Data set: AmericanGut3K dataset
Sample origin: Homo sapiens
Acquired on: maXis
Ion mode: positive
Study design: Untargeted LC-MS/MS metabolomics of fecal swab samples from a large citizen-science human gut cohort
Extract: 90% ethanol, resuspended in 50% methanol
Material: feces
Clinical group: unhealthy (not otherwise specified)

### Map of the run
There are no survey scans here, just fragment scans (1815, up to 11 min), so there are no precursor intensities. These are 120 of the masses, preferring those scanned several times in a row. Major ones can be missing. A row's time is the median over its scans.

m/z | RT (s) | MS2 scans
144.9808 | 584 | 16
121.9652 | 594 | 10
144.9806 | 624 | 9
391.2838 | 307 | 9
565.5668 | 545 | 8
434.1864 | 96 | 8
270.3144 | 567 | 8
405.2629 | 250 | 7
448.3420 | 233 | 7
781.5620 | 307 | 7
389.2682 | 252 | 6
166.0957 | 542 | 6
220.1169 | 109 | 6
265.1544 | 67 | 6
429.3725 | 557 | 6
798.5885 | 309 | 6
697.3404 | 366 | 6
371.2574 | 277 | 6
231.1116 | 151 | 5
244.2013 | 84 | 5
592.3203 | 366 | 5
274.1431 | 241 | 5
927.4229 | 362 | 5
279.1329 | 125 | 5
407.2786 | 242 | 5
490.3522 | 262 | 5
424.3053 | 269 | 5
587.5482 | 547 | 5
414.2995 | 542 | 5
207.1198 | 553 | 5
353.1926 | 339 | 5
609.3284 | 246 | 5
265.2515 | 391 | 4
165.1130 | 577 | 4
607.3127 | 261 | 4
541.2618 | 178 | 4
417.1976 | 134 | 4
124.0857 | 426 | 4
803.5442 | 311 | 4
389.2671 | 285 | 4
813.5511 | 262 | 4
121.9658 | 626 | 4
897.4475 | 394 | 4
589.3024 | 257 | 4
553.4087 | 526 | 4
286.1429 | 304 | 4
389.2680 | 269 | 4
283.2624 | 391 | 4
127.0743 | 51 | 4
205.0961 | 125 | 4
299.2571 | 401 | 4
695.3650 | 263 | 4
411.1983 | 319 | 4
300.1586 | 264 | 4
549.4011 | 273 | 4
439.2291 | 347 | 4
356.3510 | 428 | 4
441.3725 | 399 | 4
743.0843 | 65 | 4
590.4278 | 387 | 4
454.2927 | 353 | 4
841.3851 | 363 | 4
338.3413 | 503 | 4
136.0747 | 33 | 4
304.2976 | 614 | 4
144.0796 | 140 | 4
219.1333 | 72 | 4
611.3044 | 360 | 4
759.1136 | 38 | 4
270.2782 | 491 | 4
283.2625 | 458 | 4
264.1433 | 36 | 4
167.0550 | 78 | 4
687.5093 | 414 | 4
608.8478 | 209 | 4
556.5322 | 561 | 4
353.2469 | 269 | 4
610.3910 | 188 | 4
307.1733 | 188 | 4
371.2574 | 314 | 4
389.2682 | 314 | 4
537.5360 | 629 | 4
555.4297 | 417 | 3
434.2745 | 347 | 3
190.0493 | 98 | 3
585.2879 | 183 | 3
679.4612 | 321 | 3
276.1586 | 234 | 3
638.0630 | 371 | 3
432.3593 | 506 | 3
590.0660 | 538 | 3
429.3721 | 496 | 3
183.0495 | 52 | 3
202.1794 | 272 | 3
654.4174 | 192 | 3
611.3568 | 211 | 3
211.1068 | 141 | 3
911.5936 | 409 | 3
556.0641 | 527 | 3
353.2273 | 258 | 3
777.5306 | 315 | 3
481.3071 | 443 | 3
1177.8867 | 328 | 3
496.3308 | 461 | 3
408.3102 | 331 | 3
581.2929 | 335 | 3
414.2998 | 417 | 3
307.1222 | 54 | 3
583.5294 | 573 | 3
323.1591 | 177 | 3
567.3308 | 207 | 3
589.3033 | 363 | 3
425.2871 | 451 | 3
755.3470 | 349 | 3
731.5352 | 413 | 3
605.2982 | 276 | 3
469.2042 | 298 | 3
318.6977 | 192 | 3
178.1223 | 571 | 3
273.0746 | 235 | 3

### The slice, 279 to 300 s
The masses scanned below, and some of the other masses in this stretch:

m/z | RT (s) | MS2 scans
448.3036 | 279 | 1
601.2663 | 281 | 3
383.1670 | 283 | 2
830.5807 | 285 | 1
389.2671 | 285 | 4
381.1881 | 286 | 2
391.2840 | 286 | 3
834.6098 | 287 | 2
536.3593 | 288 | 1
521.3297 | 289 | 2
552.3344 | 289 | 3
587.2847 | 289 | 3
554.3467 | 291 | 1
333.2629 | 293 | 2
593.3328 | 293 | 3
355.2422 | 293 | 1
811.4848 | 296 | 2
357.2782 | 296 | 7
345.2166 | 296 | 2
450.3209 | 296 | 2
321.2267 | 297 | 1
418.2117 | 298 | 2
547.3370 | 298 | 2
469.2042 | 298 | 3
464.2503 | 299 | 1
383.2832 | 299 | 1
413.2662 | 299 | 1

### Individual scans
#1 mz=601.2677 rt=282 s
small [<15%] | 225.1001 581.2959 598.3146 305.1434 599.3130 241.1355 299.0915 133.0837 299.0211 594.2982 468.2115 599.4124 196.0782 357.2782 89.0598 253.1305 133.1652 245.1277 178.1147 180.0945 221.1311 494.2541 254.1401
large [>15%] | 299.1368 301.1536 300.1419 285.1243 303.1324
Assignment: Ion formula probably C33H37N4O7+. This scan alone may not settle the call. Estimated probability 0.71.
Annotated peaks: m/z 221.1311 C17H17+; m/z 225.1001 C14H13N2O+; m/z 241.1355 C8H21N2O6+; m/z 245.1277 C14H17N2O2+; m/z 299.1368 C17H19N2O3+; m/z 303.1324 C16H19N2O4+; m/z 305.1434 C11H21N4O6+

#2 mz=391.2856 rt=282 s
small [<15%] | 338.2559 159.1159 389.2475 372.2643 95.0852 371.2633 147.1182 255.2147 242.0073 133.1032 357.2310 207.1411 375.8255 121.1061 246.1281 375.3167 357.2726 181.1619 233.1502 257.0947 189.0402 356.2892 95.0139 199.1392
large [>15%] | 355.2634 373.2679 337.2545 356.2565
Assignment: Ion formula probably C24H39O4+. Estimated probability 0.84.
Annotated peaks: m/z 95.0139 C5H3O2+; m/z 95.0852 C7H11+; m/z 159.1159 C12H15+; m/z 233.1502 C15H21O2+; m/z 355.2634 C24H35O2+; m/z 373.2679 C24H37O3+

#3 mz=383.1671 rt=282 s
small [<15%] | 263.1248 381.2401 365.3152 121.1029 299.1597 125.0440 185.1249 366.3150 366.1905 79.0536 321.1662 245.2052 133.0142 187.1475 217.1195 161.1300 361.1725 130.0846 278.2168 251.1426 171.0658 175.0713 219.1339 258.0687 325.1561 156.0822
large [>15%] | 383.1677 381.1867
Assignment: Ion formula probably C17H28NaO8+. This scan alone may not settle the call.

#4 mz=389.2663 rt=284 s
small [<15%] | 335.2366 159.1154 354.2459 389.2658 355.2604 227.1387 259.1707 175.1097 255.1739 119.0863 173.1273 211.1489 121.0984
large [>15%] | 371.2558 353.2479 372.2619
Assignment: Ion formula C24H37O4+; adduct and structure open. Estimated probability 1.00. Class: Steroids and steroid derivatives.
Annotated peaks: m/z 119.0863 C9H11+; m/z 159.1154 C12H15+; m/z 175.1097 C12H15O+; m/z 211.1489 C16H19+; m/z 255.1739 C18H23O+; m/z 259.1707 C17H23O2+; m/z 335.2366 C24H31O+; m/z 353.2479 C24H33O2+; m/z 371.2558 C24H35O3+; m/z 389.2658 precursor

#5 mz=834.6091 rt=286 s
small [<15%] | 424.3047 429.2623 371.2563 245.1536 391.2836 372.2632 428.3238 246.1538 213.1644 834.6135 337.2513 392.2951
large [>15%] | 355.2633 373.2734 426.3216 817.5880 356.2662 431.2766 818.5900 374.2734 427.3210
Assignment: Ion formula C48H84NO10+; adduct and structure open. Estimated probability 0.97. Class: Steroids and steroid derivatives.
Annotated peaks: m/z 213.1644 C16H21+; m/z 245.1536 C16H21O2+; m/z 337.2513 C24H33O+; m/z 355.2633 C24H35O2+; m/z 371.2563 C24H35O3+; m/z 373.2734 C24H37O3+; m/z 391.2836 C24H39O4+; m/z 424.3047 C24H42NO5+; m/z 426.3216 C24H44NO5+; m/z 431.2766 C26H39O5+; m/z 834.6135 precursor

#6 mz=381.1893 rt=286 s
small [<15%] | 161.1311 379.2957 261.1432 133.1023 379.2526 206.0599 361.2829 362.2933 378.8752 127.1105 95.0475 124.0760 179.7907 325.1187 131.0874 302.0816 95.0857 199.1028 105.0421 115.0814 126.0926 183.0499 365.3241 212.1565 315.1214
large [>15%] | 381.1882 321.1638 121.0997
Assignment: Ion formula C18H30NaO7+; adduct and structure open. This scan alone may not settle the call.

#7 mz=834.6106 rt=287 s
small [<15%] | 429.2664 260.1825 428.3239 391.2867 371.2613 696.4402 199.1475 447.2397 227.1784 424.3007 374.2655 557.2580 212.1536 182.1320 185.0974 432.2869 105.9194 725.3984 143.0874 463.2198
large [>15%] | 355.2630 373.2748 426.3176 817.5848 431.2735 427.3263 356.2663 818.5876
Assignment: Ion formula probably C48H84NO10+. Estimated probability 0.88. Class: Steroids and steroid derivatives.
Annotated peaks: m/z 199.1475 C15H19+; m/z 227.1784 C17H23+; m/z 260.1825 C13H26NO4+; m/z 355.2630 C24H35O2+; m/z 374.2655 C23H36NO3+; m/z 429.2664 C19H41O10+; m/z 432.2869 C29H38NO2+; m/z 817.5848 C48H81O10+

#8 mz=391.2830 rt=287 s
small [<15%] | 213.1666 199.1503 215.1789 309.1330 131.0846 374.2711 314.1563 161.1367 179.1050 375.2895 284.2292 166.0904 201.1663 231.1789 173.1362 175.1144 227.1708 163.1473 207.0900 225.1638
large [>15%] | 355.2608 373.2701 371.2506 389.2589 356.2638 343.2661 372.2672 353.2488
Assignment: Ion formula C24H39O4+; adduct and structure open. Estimated probability 0.98.
Annotated peaks: m/z 131.0846 C10H11+; m/z 163.1473 C12H19+; m/z 179.1050 C11H15O2+; m/z 215.1789 C16H23+; m/z 355.2608 C24H35O2+; m/z 373.2701 C24H37O3+

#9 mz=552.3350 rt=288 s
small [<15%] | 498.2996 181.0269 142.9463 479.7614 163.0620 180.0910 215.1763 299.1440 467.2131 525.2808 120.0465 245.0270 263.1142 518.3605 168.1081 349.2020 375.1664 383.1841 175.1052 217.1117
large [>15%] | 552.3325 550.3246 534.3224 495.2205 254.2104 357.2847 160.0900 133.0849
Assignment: Ion formula probably C33H46NO6+. This scan alone may not settle the call.

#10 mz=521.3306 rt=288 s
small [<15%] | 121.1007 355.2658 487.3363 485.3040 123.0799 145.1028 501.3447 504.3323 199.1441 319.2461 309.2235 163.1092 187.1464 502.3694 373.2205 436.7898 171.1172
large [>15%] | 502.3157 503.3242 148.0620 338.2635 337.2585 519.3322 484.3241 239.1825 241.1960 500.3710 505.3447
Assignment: Ion formula probably C27H45N4O6+. Estimated probability 0.56.
Annotated peaks: m/z 121.1007 C9H13+; m/z 123.0799 C8H11O+; m/z 171.1172 C13H15+; m/z 187.1464 C14H19+; m/z 199.1441 C10H19N2O2+; m/z 239.1825 C12H23N4O+; m/z 241.1960 C18H25+; m/z 355.2658 C18H35N4O3+; m/z 373.2205 C20H29N4O3+; m/z 485.3040 C27H41N4O4+; m/z 503.3242 C27H43N4O5+
Candidates for C27H44N4O6 [M+H]+, with the chance of each: 43% Glidobactin A, CCCCCCCC=CC=CC(=O)NC(C(=O)NC1CC(O)CCN=C(O)C=CC(C)N=C1O)C(C)O; 57% other

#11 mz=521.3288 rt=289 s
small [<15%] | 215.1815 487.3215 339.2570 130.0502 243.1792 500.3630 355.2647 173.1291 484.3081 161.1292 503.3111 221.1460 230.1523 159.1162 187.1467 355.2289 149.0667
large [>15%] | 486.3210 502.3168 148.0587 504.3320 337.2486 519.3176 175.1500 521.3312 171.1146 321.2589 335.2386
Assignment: No annotation.

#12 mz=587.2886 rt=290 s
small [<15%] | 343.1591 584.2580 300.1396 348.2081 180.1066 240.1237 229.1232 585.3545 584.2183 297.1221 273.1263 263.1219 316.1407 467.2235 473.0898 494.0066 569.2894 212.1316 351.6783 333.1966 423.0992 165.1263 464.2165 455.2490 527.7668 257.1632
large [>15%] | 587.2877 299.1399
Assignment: Ion formula probably C33H39N4O6+. This scan alone may not settle the call. Estimated probability 0.80.
Annotated peaks: m/z 165.1263 C11H17O+; m/z 229.1232 C15H17O2+; m/z 257.1632 C16H21N2O+; m/z 263.1219 C10H19N2O6+; m/z 273.1263 C20H17O+; m/z 297.1221 C17H17N2O3+; m/z 316.1407 C20H18N3O+; m/z 343.1591 C14H23N4O6+; m/z 455.2490 C26H35N2O5+; m/z 587.2877 precursor

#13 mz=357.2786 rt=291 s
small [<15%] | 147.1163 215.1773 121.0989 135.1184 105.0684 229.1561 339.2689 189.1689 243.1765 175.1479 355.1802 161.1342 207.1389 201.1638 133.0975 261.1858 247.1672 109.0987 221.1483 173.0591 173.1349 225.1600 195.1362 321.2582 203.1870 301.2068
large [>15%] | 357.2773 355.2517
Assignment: Ion formula probably C24H37O2+.

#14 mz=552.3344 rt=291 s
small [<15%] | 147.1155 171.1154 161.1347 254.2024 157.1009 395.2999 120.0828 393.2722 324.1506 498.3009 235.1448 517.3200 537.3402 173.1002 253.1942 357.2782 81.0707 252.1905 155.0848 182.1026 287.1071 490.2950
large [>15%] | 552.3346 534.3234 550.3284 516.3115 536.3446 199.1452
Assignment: Likely formula C33H45NO6 ([M+H]+, ion C33H46NO6+). This scan alone may not settle the call. Estimated probability 0.79.
Annotated peaks: m/z 81.0707 C6H9+; m/z 147.1155 C11H15+; m/z 155.0848 C12H11+; m/z 157.1009 C12H13+; m/z 171.1154 C13H15+; m/z 182.1026 C6H16NO5+; m/z 199.1452 C15H19+; m/z 235.1448 C18H19+; m/z 253.1942 C19H25+; m/z 287.1071 C20H15O2+; m/z 357.2782 C24H37O2+; m/z 393.2722 C27H37O2+; m/z 490.2950 C31H40NO4+; m/z 498.3009 C33H40NO3+; m/z 516.3115 C33H42NO4+; m/z 534.3234 C33H44NO5+
Candidates for C33H45NO6 [M+H]+, with the chance of each: 15% CC(CCC(=O)NC(Cc1ccc(O)cc1)C(=O)O)C1CCC2C3CCC4CC(=O)CCC4(C)C3CC(=O)C12C (in silico); 85% other

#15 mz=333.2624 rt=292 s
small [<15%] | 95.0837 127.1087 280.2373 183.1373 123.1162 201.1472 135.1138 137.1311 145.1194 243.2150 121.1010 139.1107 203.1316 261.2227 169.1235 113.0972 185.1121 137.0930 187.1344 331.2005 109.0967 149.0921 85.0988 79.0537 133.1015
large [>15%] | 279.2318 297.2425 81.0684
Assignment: Likely formula C18H36O5 ([M+H]+, ion C18H37O5+). Estimated probability 0.96. Class: Fatty Acyls.
Annotated peaks: m/z 79.0537 C6H7+; m/z 81.0684 C6H9+; m/z 85.0988 C6H13+; m/z 95.0837 C7H11+; m/z 113.0972 C7H13O+; m/z 121.1010 C9H13+; m/z 123.1162 C9H15+; m/z 133.1015 C10H13+; m/z 137.1311 C10H17+; m/z 139.1107 C9H15O+; m/z 183.1373 C11H19O2+; m/z 201.1472 C11H21O3+; m/z 261.2227 C18H29O+; m/z 279.2318 C18H31O2+; m/z 297.2425 C18H33O3+
Candidates for C18H36O5 [M+H]+, with the chance of each: 9% 10,11,12-trihydroxyoctadecanoic acid, CCCCCCC(O)C(O)C(O)CCCCCCCCC(=O)O; 4% 9,11,12-trihydroxyoctadecanoic acid, CCCCCCC(O)C(O)CC(O)CCCCCCCC(=O)O; 4% 9,10,12-trihydroxyoctadecanoic acid, CCCCCCC(O)CC(O)C(O)CCCCCCCC(=O)O; 3% Isophloionolic acid, O=C(O)CCCCCCCC(O)C(O)CCCCCCCCO; 80% other

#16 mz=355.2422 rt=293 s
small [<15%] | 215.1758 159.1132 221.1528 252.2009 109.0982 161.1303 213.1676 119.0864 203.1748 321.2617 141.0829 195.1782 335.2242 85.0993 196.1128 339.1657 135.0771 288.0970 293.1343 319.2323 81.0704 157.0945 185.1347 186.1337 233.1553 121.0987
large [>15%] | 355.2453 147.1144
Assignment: Comes out with scan 15, and the two masses fit one molecule, C18H36O5, as [M+H]+ there and [M+Na]+ here. The ion is then C18H36NaO5+.
Annotated peaks: m/z 81.0704 C6H9+; m/z 85.0993 C6H13+; m/z 119.0864 C9H11+; m/z 135.0771 C7H12NaO+; m/z 215.1758 C16H23+; m/z 355.2453 precursor

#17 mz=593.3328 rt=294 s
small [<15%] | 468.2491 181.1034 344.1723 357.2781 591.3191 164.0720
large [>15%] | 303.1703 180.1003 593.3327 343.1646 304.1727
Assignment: Likely formula C33H44N4O6 ([M+H]+, ion C33H45N4O6+). Estimated probability 0.98. Class: Tetrapyrroles and derivatives.
Annotated peaks: m/z 180.1003 C10H14NO2+; m/z 344.1723 C22H22N3O+; m/z 357.2781 C24H37O2+; m/z 593.3327 precursor
Candidates for C33H44N4O6 [M+H]+, with the chance of each: 47% Urobilinogen, CCC1=C(C)C(Cc2[nH]c(Cc3[nH]c(CC4NC(=O)C(C)=C4CC)c(C)c3CCC(=O)O)c(CCC(=O)O)c2C)NC1=O; 14% CCC1=C(C)C(Cc2[nH]c(Cc3[nH]c(CC4NC(=O)C(CC)=C4C)c(C)c3CCC(=O)O)c(CCC(=O)O)c2C)NC1=O; 39% other

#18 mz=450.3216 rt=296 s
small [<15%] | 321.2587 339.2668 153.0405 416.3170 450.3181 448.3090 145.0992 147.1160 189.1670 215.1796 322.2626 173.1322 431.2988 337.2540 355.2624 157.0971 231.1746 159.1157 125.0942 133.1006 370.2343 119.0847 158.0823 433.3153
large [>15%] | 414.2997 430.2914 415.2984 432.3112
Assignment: Likely glycodeoxycholic acid, CC(CCC(=O)NCC(=O)O)C1CCC2C3CCC4CC(O)CCC4(C)C3CC(O)C12C or a close isomer (C26H43NO5, [M+H]+). Estimated probability 0.89. Class: Steroids and steroid derivatives.
Annotated peaks: m/z 119.0847 C9H11+; m/z 125.0942 C8H13O+; m/z 133.1006 C10H13+; m/z 145.0992 C11H13+; m/z 147.1160 C11H15+; m/z 159.1157 C12H15+; m/z 173.1322 C13H17+; m/z 215.1796 C16H23+; m/z 231.1746 C16H23O+; m/z 337.2540 C24H33O+; m/z 339.2668 C24H35O+; m/z 355.2624 C24H35O2+; m/z 370.2343 C23H32NO3+; m/z 414.2997 C26H40NO3+; m/z 432.3112 C26H42NO4+; m/z 450.3181 precursor
Candidates for C26H43NO5 [M+H]+, with the chance of each: 48% glycodeoxycholic acid, CC(CCC(=O)NCC(=O)O)C1CCC2C3CCC4CC(O)CCC4(C)C3CC(O)C12C; 3% Glycoursodeoxycholic acid, CC(CCC(=O)NCC(=O)O)C1CCC2C3C(O)CC4CC(O)CCC4(C)C3CCC12C; 49% other

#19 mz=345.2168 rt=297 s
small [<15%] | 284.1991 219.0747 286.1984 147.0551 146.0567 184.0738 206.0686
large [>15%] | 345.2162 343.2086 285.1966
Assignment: Ion formula probably C20H29N2O3+. This scan alone may not settle the call.

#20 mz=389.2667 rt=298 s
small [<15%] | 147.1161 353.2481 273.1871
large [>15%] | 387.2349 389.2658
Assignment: Ion formula C24H37O4+; adduct and structure open. This scan alone may not settle the call. Much of the strong signal is not assigned to this ion.

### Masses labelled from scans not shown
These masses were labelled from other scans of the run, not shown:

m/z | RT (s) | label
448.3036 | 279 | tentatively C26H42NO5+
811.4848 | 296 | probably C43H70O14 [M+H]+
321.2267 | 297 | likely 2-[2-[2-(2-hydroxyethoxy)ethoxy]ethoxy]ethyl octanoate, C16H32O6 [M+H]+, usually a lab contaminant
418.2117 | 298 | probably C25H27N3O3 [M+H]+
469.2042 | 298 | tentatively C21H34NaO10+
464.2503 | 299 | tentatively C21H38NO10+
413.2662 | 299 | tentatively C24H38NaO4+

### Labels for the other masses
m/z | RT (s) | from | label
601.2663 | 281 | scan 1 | tentatively C33H37N4O7+
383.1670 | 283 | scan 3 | tentatively C17H28NaO8+
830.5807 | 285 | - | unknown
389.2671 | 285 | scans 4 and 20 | C24H37O4+
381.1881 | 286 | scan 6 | probably C18H30NaO7+
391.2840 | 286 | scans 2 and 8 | tentatively C24H39O4+
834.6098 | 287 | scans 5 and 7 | C48H84NO10+
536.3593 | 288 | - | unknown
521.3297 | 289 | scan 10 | tentatively C27H45N4O6+
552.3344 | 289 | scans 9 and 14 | probably C33H45NO6 [M+H]+
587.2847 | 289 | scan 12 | tentatively C33H39N4O6+
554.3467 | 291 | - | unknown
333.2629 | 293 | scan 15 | probably C18H36O5 [M+H]+
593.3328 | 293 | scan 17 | probably C33H44N4O6 [M+H]+
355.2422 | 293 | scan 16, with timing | probably [M+Na]+ of the molecule that gives 333.2629 (C18H36O5)
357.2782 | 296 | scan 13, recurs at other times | tentatively C24H37O2+ (perhaps background, or a peak's tail)
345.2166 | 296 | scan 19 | tentatively C20H29N2O3+
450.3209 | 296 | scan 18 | likely glycodeoxycholic acid or an isomer, C26H43NO5 [M+H]+
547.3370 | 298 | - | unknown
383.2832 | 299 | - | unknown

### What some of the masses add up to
- At 293 s, 2 masses probably come from one molecule, C18H36O5: 333.2629 [M+H]+ and 355.2422 [M+Na]+.